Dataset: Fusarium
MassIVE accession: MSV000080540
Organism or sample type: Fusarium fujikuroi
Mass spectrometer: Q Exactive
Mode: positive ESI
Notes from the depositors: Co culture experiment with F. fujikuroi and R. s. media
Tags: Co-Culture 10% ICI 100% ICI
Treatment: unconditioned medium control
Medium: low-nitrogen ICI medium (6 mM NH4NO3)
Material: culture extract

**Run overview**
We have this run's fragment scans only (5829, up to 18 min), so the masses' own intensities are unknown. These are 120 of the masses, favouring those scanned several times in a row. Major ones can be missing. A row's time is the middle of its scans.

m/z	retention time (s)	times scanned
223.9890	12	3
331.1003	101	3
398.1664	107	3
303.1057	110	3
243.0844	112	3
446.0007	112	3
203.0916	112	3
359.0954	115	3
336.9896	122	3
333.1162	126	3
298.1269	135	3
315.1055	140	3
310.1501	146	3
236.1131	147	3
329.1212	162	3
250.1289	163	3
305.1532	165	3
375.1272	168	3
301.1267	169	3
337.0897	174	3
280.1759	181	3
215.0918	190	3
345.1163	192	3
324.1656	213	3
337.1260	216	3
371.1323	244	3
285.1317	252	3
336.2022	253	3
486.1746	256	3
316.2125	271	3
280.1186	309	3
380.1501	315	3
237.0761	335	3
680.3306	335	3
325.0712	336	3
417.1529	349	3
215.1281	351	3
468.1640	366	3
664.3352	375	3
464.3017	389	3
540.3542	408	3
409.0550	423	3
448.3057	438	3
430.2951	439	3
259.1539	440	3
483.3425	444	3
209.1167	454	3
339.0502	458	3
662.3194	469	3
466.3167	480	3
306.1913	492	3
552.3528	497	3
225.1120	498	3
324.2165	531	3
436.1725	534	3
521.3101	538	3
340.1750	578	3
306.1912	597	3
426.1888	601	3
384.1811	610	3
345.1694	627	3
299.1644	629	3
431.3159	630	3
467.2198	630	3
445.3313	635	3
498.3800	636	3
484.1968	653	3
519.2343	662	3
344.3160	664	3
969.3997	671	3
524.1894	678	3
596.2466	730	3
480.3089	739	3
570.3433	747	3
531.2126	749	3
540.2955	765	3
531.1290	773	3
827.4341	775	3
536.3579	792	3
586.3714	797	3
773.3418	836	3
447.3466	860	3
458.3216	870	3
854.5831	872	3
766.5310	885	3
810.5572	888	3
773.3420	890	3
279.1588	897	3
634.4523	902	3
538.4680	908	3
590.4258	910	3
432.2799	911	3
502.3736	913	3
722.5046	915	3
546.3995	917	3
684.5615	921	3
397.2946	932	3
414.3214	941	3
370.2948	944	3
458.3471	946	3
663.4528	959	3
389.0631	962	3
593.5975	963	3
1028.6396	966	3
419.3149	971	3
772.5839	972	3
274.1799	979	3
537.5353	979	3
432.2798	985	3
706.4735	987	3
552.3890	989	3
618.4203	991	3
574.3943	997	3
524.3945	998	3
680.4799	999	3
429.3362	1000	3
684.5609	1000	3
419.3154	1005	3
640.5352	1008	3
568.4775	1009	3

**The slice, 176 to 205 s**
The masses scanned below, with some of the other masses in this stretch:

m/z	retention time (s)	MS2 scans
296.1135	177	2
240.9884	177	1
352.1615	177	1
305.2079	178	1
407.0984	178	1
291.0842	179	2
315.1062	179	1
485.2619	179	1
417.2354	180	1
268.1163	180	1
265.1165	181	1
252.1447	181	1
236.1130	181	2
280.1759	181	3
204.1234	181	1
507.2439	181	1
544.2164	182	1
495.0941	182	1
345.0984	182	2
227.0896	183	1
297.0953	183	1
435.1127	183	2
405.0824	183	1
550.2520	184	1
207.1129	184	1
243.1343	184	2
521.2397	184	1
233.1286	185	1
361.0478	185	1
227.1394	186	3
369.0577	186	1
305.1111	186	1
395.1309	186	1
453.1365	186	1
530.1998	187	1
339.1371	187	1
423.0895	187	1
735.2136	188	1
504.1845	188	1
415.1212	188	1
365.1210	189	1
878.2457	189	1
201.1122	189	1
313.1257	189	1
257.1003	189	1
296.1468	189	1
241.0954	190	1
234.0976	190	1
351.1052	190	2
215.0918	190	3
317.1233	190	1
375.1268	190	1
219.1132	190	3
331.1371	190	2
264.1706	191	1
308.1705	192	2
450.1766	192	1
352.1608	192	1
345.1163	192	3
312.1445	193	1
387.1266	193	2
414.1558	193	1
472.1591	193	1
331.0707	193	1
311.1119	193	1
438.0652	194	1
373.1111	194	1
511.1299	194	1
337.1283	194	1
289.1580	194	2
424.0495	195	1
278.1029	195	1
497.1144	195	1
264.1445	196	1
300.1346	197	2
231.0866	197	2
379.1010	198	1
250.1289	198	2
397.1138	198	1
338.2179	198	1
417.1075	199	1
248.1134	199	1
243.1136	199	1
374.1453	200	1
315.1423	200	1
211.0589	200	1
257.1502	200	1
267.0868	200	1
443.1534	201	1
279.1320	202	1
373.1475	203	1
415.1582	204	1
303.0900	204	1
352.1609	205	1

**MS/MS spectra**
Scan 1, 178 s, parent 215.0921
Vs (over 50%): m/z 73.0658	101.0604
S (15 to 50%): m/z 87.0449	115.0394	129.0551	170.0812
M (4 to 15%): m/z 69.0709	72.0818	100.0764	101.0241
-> Tentative composition C10H15O5+. May be an in-source fragment. Estimated probability 0.68.
Peak assignments:
m/z 69.0709 C5H9+
m/z 73.0658 C4H9O+
m/z 87.0449 C4H7O2+
m/z 101.0241 C4H5O3+
m/z 101.0604 C5H9O2+
m/z 115.0394 C5H7O3+
m/z 129.0551 C6H9O3+

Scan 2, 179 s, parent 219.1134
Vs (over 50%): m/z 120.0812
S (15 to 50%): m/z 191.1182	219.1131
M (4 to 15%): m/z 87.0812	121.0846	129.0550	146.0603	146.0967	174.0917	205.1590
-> Ion C12H15N2O2+, likely [M+H]+ of C12H14N2O2; structure open. Estimated probability 0.82.
Peak assignments:
m/z 87.0812 C5H11O+
m/z 120.0812 C8H10N+
m/z 146.0603 C9H8NO+
m/z 146.0967 C10H12N+
m/z 174.0917 C11H12NO+
m/z 191.1182 C11H15N2O+
m/z 219.1131 precursor

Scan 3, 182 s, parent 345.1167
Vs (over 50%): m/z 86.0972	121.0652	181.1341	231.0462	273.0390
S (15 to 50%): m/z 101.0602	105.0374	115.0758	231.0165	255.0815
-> Low-mass fragments fit 121.0652 C8H9O+, 115.0758 C6H11O2+, 101.0602 C5H9O2+, 86.0972 C5H12N+.

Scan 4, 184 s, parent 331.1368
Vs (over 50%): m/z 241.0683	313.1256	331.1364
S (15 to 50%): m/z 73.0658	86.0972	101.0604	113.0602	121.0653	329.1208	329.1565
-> Low-mass fragments fit 121.0653 C8H9O+, 113.0602 C6H9O2+, 101.0604 C5H9O2+, 86.0972 C5H12N+, 73.0658 C4H9O+.

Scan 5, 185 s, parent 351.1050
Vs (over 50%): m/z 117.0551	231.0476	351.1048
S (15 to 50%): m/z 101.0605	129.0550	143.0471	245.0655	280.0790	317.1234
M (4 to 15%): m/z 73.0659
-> Low-mass fragments fit 129.0550 C6H9O3+, 117.0551 C5H9O3+, 101.0605 C5H9O2+.

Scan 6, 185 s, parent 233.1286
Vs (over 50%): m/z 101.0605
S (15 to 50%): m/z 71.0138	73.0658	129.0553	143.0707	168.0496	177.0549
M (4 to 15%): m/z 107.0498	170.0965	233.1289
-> Low-mass fragments fit 170.0965 C12H12N+, 107.0498 C7H7O+, 101.0605 C5H9O2+, 73.0658 C4H9O+.

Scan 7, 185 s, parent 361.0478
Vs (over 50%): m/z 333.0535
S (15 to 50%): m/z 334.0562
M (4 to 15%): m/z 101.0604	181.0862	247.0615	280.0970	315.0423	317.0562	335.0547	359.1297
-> Formula candidates: C16H13N2O6S+, score 0.23. Mass differences fit CO to 333.0535. Low-mass fragments fit 101.0604 C5H9O2+.

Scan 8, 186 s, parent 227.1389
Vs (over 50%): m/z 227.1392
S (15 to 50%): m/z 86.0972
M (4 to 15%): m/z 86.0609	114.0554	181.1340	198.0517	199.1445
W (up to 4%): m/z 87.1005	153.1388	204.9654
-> The ion is C11H19N2O3+. Estimated probability 1.00.
Peak assignments:
m/z 86.0609 C4H8NO+
m/z 86.0972 C5H12N+
m/z 114.0554 C5H8NO2+
m/z 153.1388 C9H17N2+
m/z 181.1340 C10H17N2O+
m/z 199.1445 C10H19N2O2+
m/z 227.1392 precursor

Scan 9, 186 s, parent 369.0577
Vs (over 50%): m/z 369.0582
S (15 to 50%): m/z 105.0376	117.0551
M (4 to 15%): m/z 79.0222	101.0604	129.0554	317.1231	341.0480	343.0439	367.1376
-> The ion is C17H14NaO8+. This ion alone may not settle the call.

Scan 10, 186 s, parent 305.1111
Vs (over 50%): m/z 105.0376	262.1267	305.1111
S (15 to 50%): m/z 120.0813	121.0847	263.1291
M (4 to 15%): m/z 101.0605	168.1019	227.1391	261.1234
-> Mass differences fit CO2 to 261.1234. Low-mass fragments fit 120.0813 C8H10N+, 101.0605 C5H9O2+.

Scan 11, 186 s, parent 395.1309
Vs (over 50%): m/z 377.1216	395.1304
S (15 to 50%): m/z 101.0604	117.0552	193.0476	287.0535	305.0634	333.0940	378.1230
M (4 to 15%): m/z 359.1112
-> Tentative composition C17H24NaO9+. Estimated probability 0.65.
Peak assignments:
m/z 101.0604 C5H9O2+
m/z 117.0552 C5H9O3+
m/z 193.0476 C8H10NaO4+
m/z 305.0634 C13H14NaO7+
m/z 333.0940 C15H18NaO7+
m/z 377.1216 C17H22NaO8+
m/z 395.1304 precursor

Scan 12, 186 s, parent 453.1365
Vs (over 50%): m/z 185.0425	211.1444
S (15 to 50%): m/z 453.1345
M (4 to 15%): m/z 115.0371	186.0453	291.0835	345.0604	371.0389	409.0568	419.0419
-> Ion C19H26NaO11+, likely [M+Na]+ of C19H26O11; structure open. Estimated probability 0.82.
Peak assignments:
m/z 115.0371 C3H8NaO3+
m/z 185.0425 C6H10NaO5+
m/z 291.0835 C13H16NaO6+
m/z 453.1345 precursor

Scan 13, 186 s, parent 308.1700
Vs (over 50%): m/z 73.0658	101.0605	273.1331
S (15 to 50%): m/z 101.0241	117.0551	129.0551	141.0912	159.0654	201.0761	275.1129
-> Tentative composition C13H26NO7+. Estimated probability 0.65.
Peak assignments:
m/z 73.0658 C4H9O+
m/z 101.0241 C4H5O3+
m/z 101.0605 C5H9O2+
m/z 117.0551 C5H9O3+
m/z 129.0551 C6H9O3+
m/z 141.0912 C8H13O2+
m/z 159.0654 C7H11O4+
m/z 273.1331 C13H21O6+

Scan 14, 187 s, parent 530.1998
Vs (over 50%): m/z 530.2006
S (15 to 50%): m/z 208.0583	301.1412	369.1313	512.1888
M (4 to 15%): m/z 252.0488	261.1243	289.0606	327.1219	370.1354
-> Ion C25H33NNaO10+, likely [M+Na]+ of C25H33NO10; structure open. Estimated probability 0.98.
Peak assignments:
m/z 208.0583 C8H11NNaO4+
m/z 252.0488 C9H11NNaO6+
m/z 301.1412 C16H22NaO4+
m/z 327.1219 C17H20NaO5+
m/z 369.1313 C19H22NaO6+
m/z 512.1888 C25H31NNaO9+
m/z 530.2006 precursor

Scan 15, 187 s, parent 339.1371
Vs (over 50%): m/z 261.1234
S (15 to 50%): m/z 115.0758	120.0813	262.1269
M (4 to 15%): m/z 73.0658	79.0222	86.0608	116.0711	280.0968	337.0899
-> Formula candidates: C16H23N2O4S+, score 0.37. Low-mass fragments fit 120.0813 C8H10N+, 116.0711 C5H10NO2+, 115.0758 C6H11O2+, 86.0608 C4H8NO+, 73.0658 C4H9O+.

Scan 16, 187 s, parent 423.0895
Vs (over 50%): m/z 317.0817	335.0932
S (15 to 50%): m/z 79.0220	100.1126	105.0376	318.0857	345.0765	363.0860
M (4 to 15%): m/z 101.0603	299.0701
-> Low-mass fragments fit 101.0603 C5H9O2+, 100.1126 C6H14N+.

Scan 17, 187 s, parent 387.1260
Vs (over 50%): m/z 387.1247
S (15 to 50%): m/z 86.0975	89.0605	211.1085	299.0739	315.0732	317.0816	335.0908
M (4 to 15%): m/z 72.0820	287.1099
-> Low-mass fragments fit 89.0605 C4H9O2+, 86.0975 C5H12N+.

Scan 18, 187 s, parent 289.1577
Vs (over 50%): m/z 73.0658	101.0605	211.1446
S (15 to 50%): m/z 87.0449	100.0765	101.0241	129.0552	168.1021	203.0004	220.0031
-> Tentative composition C13H25N2O3S+. This spectrum alone may not be enough to confirm it. Estimated probability 0.69.
Structure candidates for C13H24N2O3S [M+H]+, most likely first:
2-[(2-heptyl-1,3-thiazolidine-4-carbonyl)amino]acetic acid, CCCCCCCC1NC(C(=O)NCC(=O)O)CS1: 0.38
none of these: 0.62
Peak assignments:
m/z 73.0658 C4H9O+
m/z 87.0449 C4H7O2+
m/z 100.0765 C5H10NO+
m/z 101.0241 C4H5O3+
m/z 101.0605 C5H9O2+
m/z 129.0552 C6H9O3+
m/z 168.1021 C9H14NO2+
m/z 211.1446 C11H19N2O2+

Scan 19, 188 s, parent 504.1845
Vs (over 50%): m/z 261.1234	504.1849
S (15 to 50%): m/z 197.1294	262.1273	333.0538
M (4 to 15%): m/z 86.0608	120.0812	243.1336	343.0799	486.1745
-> Mass differences fit H2O to 486.1745. Low-mass fragments fit 120.0812 C8H10N+, 86.0608 C4H8NO+.

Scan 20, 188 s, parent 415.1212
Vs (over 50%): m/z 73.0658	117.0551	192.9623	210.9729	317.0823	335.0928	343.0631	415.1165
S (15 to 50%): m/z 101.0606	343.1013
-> Low-mass fragments fit 117.0551 C5H9O3+, 101.0606 C5H9O2+.

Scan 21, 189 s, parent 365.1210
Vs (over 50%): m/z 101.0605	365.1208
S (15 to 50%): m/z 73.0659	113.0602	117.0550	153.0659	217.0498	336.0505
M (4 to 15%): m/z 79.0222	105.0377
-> Ion C16H22NaO8+, likely [M+Na]+ of C16H22O8; structure open. Estimated probability 0.76.
Peak assignments:
m/z 73.0659 C4H9O+
m/z 101.0605 C5H9O2+
m/z 113.0602 C6H9O2+
m/z 117.0550 C5H9O3+
m/z 365.1208 precursor

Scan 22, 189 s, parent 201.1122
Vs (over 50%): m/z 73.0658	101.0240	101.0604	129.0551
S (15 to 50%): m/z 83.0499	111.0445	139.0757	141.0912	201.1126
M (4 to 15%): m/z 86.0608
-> The ion is C10H17O4+. Estimated probability 0.97.
Peak assignments:
m/z 73.0658 C4H9O+
m/z 83.0499 C5H7O+
m/z 101.0240 C4H5O3+
m/z 101.0604 C5H9O2+
m/z 111.0445 C6H7O2+
m/z 129.0551 C6H9O3+
m/z 139.0757 C8H11O2+
m/z 141.0912 C8H13O2+

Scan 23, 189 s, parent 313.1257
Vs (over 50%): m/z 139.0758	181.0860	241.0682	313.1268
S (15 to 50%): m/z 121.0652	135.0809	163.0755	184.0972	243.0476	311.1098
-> Tentative composition C13H22NaO7+. This ion alone may not settle the call. Estimated probability 0.66.
Peak assignments:
m/z 121.0652 C8H9O+
m/z 135.0809 C9H11O+
m/z 139.0758 C8H11O2+
m/z 163.0755 C10H11O2+
m/z 181.0860 C10H13O3+
m/z 241.0682 C9H14NaO6+
m/z 243.0476 C8H12NaO7+
m/z 313.1268 precursor

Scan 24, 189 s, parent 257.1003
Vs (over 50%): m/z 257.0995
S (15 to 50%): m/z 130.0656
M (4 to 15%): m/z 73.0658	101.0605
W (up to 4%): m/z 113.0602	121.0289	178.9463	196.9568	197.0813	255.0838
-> Tentative composition C10H18NaO6+. This ion alone may not settle the call.

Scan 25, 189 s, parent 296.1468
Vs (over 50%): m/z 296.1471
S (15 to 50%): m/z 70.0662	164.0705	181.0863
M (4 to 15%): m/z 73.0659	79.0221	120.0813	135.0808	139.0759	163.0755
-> Low-mass fragments fit 120.0813 C8H10N+.

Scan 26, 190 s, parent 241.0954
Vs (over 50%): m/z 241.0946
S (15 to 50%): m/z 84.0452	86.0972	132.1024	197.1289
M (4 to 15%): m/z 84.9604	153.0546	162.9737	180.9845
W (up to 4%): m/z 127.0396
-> Comes out with scan 2, and the two masses fit one molecule, C12H14N2O2, as [M+H]+ there and [M+Na]+ here. That would make the ion C12H14N2NaO2+.

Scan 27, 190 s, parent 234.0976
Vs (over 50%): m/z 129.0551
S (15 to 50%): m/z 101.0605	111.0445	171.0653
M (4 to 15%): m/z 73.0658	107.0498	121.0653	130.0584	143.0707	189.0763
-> Ion C9H16NO6+, likely [M+NH4]+ of C9H12O6; structure open. Estimated probability 0.90.
Peak assignments:
m/z 73.0658 C4H9O+
m/z 101.0605 C5H9O2+
m/z 107.0498 C7H7O+
m/z 111.0445 C6H7O2+
m/z 121.0653 C8H9O+
m/z 129.0551 C6H9O3+
m/z 143.0707 C7H11O3+
m/z 171.0653 C8H11O4+
m/z 189.0763 C8H13O5+

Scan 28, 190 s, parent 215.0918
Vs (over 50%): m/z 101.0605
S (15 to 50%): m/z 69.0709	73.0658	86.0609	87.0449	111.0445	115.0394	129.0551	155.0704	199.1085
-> Tentative composition C10H15O5+. This scan alone may not settle the call. Estimated probability 0.84.
Peak assignments:
m/z 69.0709 C5H9+
m/z 73.0658 C4H9O+
m/z 87.0449 C4H7O2+
m/z 101.0605 C5H9O2+
m/z 111.0445 C6H7O2+
m/z 115.0394 C5H7O3+
m/z 129.0551 C6H9O3+
m/z 155.0704 C8H11O3+

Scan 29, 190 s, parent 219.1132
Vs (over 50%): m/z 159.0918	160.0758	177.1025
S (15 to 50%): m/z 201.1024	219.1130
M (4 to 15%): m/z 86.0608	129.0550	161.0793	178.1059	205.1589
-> The ion is C12H15N2O2+. Estimated probability 1.00.
Peak assignments:
m/z 86.0608 C4H8NO+
m/z 159.0918 C10H11N2+
m/z 160.0758 C10H10NO+
m/z 177.1025 C10H13N2O+
m/z 201.1024 C12H13N2O+

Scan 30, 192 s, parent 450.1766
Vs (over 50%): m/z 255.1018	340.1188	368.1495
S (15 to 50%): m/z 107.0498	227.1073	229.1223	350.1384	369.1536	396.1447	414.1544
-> Tentative composition C22H28NO9+. Estimated probability 0.79.
Peak assignments:
m/z 107.0498 C7H7O+
m/z 227.1073 C15H15O2+
m/z 229.1223 C15H17O2+
m/z 255.1018 C16H15O3+
m/z 340.1188 C19H18NO5+
m/z 350.1384 C21H20NO4+
m/z 368.1495 C21H22NO5+
m/z 396.1447 C22H22NO6+
m/z 414.1544 C22H24NO7+

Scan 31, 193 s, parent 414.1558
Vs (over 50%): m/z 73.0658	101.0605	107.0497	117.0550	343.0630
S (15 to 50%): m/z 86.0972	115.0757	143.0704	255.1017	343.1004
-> Low-mass fragments fit 117.0550 C5H9O3+, 115.0757 C6H11O2+, 107.0497 C7H7O+, 101.0605 C5H9O2+, 86.0972 C5H12N+, 73.0658 C4H9O+.

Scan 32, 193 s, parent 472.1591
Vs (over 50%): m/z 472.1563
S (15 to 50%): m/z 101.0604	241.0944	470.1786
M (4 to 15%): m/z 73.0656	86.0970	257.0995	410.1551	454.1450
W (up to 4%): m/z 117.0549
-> Low-mass fragments fit 117.0549 C5H9O3+, 101.0604 C5H9O2+, 86.0970 C5H12N+, 73.0656 C4H9O+.

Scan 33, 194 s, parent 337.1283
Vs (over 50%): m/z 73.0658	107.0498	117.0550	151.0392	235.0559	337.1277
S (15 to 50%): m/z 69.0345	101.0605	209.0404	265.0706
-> Formula candidates: C17H21O7+, score 0.67. The first would be C17H20O7 as [M+H]+. Under C17H21O7+: fragment formulas: 265.0706 C13H13O6+, 151.0392 C8H7O3+, 117.0550 C5H9O3+, 107.0498 C7H7O+, 101.0605 C5H9O2+, 73.0658 C4H9O+, 69.0345 C4H5O+.

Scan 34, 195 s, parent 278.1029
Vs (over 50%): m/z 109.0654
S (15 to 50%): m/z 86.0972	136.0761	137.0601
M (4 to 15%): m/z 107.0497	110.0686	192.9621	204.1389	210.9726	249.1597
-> Formula candidates: C14H16NO5+, score 0.85. The first would be C14H15NO5 as [M+H]+. Under C14H16NO5+: assigned product ions: 137.0601 C8H9O2+, 136.0761 C8H10NO+, 109.0654 C7H9O+, 107.0497 C7H7O+.

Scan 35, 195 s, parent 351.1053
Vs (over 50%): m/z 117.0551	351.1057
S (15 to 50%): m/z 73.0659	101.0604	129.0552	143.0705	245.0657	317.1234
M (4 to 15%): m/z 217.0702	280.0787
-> Tentative composition C15H20NaO8+. This scan alone may not settle the call. Estimated probability 0.70.
Peak assignments:
m/z 73.0659 C4H9O+
m/z 101.0604 C5H9O2+
m/z 117.0551 C5H9O3+
m/z 129.0552 C6H9O3+
m/z 143.0705 C7H11O3+
m/z 245.0657 C10H13O7+
m/z 351.1057 precursor

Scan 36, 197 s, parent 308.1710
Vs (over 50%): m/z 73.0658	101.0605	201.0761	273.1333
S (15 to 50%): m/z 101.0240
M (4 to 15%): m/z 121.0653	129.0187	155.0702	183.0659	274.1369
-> Tentative composition C13H26NO7+. Estimated probability 0.65.
Peak assignments:
m/z 73.0658 C4H9O+
m/z 101.0240 C4H5O3+
m/z 101.0605 C5H9O2+
m/z 121.0653 C8H9O+
m/z 129.0187 C5H5O4+
m/z 155.0702 C8H11O3+
m/z 273.1333 C13H21O6+

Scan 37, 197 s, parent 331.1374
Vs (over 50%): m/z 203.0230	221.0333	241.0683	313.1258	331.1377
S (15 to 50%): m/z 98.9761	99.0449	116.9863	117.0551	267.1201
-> Low-mass fragments fit 117.0551 C5H9O3+, 99.0449 C5H7O2+.

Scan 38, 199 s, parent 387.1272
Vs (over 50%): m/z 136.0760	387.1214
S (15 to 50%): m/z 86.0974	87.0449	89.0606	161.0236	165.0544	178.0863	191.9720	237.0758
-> Low-mass fragments fit 89.0606 C4H9O2+, 87.0449 C4H7O2+, 86.0974 C5H12N+.

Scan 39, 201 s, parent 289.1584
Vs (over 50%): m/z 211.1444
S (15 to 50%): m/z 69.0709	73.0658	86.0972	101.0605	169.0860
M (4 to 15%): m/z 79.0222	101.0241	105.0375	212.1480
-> Formula candidates: C13H25N2O3S+, score 0.32. Low-mass fragments fit 101.0605 C5H9O2+, 101.0241 C4H5O3+, 86.0972 C5H12N+, 73.0658 C4H9O+, 69.0709 C5H9+.

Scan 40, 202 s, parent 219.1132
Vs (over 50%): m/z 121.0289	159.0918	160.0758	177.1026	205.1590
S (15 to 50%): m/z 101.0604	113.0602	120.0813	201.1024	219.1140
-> Ion C12H15N2O2+, likely [M+H]+ of C12H14N2O2; structure open. Estimated probability 0.91.
Peak assignments:
m/z 101.0604 C5H9O2+
m/z 113.0602 C6H9O2+
m/z 120.0813 C8H10N+
m/z 121.0289 C7H5O2+
m/z 159.0918 C10H11N2+
m/z 160.0758 C10H10NO+
m/z 177.1026 C10H13N2O+
m/z 201.1024 C12H13N2O+

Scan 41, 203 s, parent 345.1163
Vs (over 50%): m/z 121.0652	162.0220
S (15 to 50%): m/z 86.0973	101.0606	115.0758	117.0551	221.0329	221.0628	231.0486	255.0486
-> Low-mass fragments fit 121.0652 C8H9O+, 117.0551 C5H9O3+, 115.0758 C6H11O2+, 101.0606 C5H9O2+, 86.0973 C5H12N+.

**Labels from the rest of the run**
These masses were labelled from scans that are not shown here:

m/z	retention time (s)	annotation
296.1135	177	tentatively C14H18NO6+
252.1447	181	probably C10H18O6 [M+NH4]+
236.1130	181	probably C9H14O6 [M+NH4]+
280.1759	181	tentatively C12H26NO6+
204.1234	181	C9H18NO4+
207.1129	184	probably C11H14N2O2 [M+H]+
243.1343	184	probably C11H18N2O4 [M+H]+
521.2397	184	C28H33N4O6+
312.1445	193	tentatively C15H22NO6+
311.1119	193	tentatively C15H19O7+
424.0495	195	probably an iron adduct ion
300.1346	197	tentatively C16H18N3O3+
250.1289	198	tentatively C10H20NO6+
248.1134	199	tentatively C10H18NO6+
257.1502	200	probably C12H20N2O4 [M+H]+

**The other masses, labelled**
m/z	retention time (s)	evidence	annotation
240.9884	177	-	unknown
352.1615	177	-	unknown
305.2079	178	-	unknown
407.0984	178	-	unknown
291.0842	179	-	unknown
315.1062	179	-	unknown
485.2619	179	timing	probably [2M+H]+ of the molecule that gives 243.1343 (C11H18N2O4)
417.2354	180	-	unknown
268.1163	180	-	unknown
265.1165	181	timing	probably [M+Na]+ of the molecule that gives 243.1343 (C11H18N2O4)
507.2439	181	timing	probably [2M+Na]+ of the molecule that gives 243.1343 (C11H18N2O4)
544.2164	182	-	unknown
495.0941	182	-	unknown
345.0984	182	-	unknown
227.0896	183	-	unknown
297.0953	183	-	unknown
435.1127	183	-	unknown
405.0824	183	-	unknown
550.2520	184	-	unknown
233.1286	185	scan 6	unknown
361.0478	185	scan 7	unknown
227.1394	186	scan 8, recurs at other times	C11H19N2O3+ (perhaps background, or a peak's tail)
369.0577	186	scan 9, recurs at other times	probably C17H14NaO8+ (perhaps background, or a peak's tail)
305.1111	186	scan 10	unknown
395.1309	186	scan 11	tentatively C17H24NaO9+
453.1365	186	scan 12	probably C19H26O11 [M+Na]+
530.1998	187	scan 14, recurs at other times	probably C25H33NO10 [M+Na]+ (perhaps background, or a peak's tail)
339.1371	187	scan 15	unknown
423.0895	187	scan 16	unknown
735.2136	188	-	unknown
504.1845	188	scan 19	unknown
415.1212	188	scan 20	unknown
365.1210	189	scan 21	probably C16H22O8 [M+Na]+
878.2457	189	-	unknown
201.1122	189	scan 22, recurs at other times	C10H17O4+ (perhaps background, or a peak's tail)
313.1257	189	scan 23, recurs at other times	tentatively C13H22NaO7+ (perhaps background, or a peak's tail)
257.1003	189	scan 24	tentatively C10H18NaO6+
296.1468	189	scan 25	unknown
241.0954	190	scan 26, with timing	probably [M+Na]+ of the molecule that gives 219.1132 (C12H14N2O2)
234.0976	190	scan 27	probably C9H12O6 [M+NH4]+
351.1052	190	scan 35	tentatively C15H20NaO8+
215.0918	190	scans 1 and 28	tentatively C10H15O5+
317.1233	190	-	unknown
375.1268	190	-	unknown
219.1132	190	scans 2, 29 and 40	probably C12H14N2O2 [M+H]+
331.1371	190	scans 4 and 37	unknown
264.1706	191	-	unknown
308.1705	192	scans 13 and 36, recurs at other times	tentatively C13H26NO7+ (perhaps background, or a peak's tail)
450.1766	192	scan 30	tentatively C22H28NO9+
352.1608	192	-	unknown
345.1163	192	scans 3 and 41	unknown
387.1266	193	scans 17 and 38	unknown
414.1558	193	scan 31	unknown
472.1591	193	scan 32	unknown
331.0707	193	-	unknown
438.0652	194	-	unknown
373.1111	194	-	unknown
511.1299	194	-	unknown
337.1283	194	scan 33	unknown
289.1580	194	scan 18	tentatively C13H25N2O3S+
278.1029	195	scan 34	unknown
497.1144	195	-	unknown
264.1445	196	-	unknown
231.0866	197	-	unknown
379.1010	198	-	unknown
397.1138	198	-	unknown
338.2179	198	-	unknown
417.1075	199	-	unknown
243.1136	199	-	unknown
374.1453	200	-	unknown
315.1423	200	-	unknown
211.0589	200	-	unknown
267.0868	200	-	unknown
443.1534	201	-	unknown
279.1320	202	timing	probably [M+Na]+ of the molecule that gives 257.1502 (C12H20N2O4)
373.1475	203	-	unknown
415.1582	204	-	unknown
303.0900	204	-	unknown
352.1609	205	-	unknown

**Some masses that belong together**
- At 184 s, 4 masses probably come from one molecule, C11H18N2O4: 243.1343 [M+H]+, 265.1165 [M+Na]+, 485.2619 [2M+H]+ and 507.2439 [2M+Na]+.
- At 190 s, 2 masses probably come from one molecule, C12H14N2O2: 219.1132 [M+H]+ and 241.0954 [M+Na]+.
- At 200 s, 2 masses probably come from one molecule, C12H20N2O4: 257.1502 [M+H]+ and 279.1320 [M+Na]+.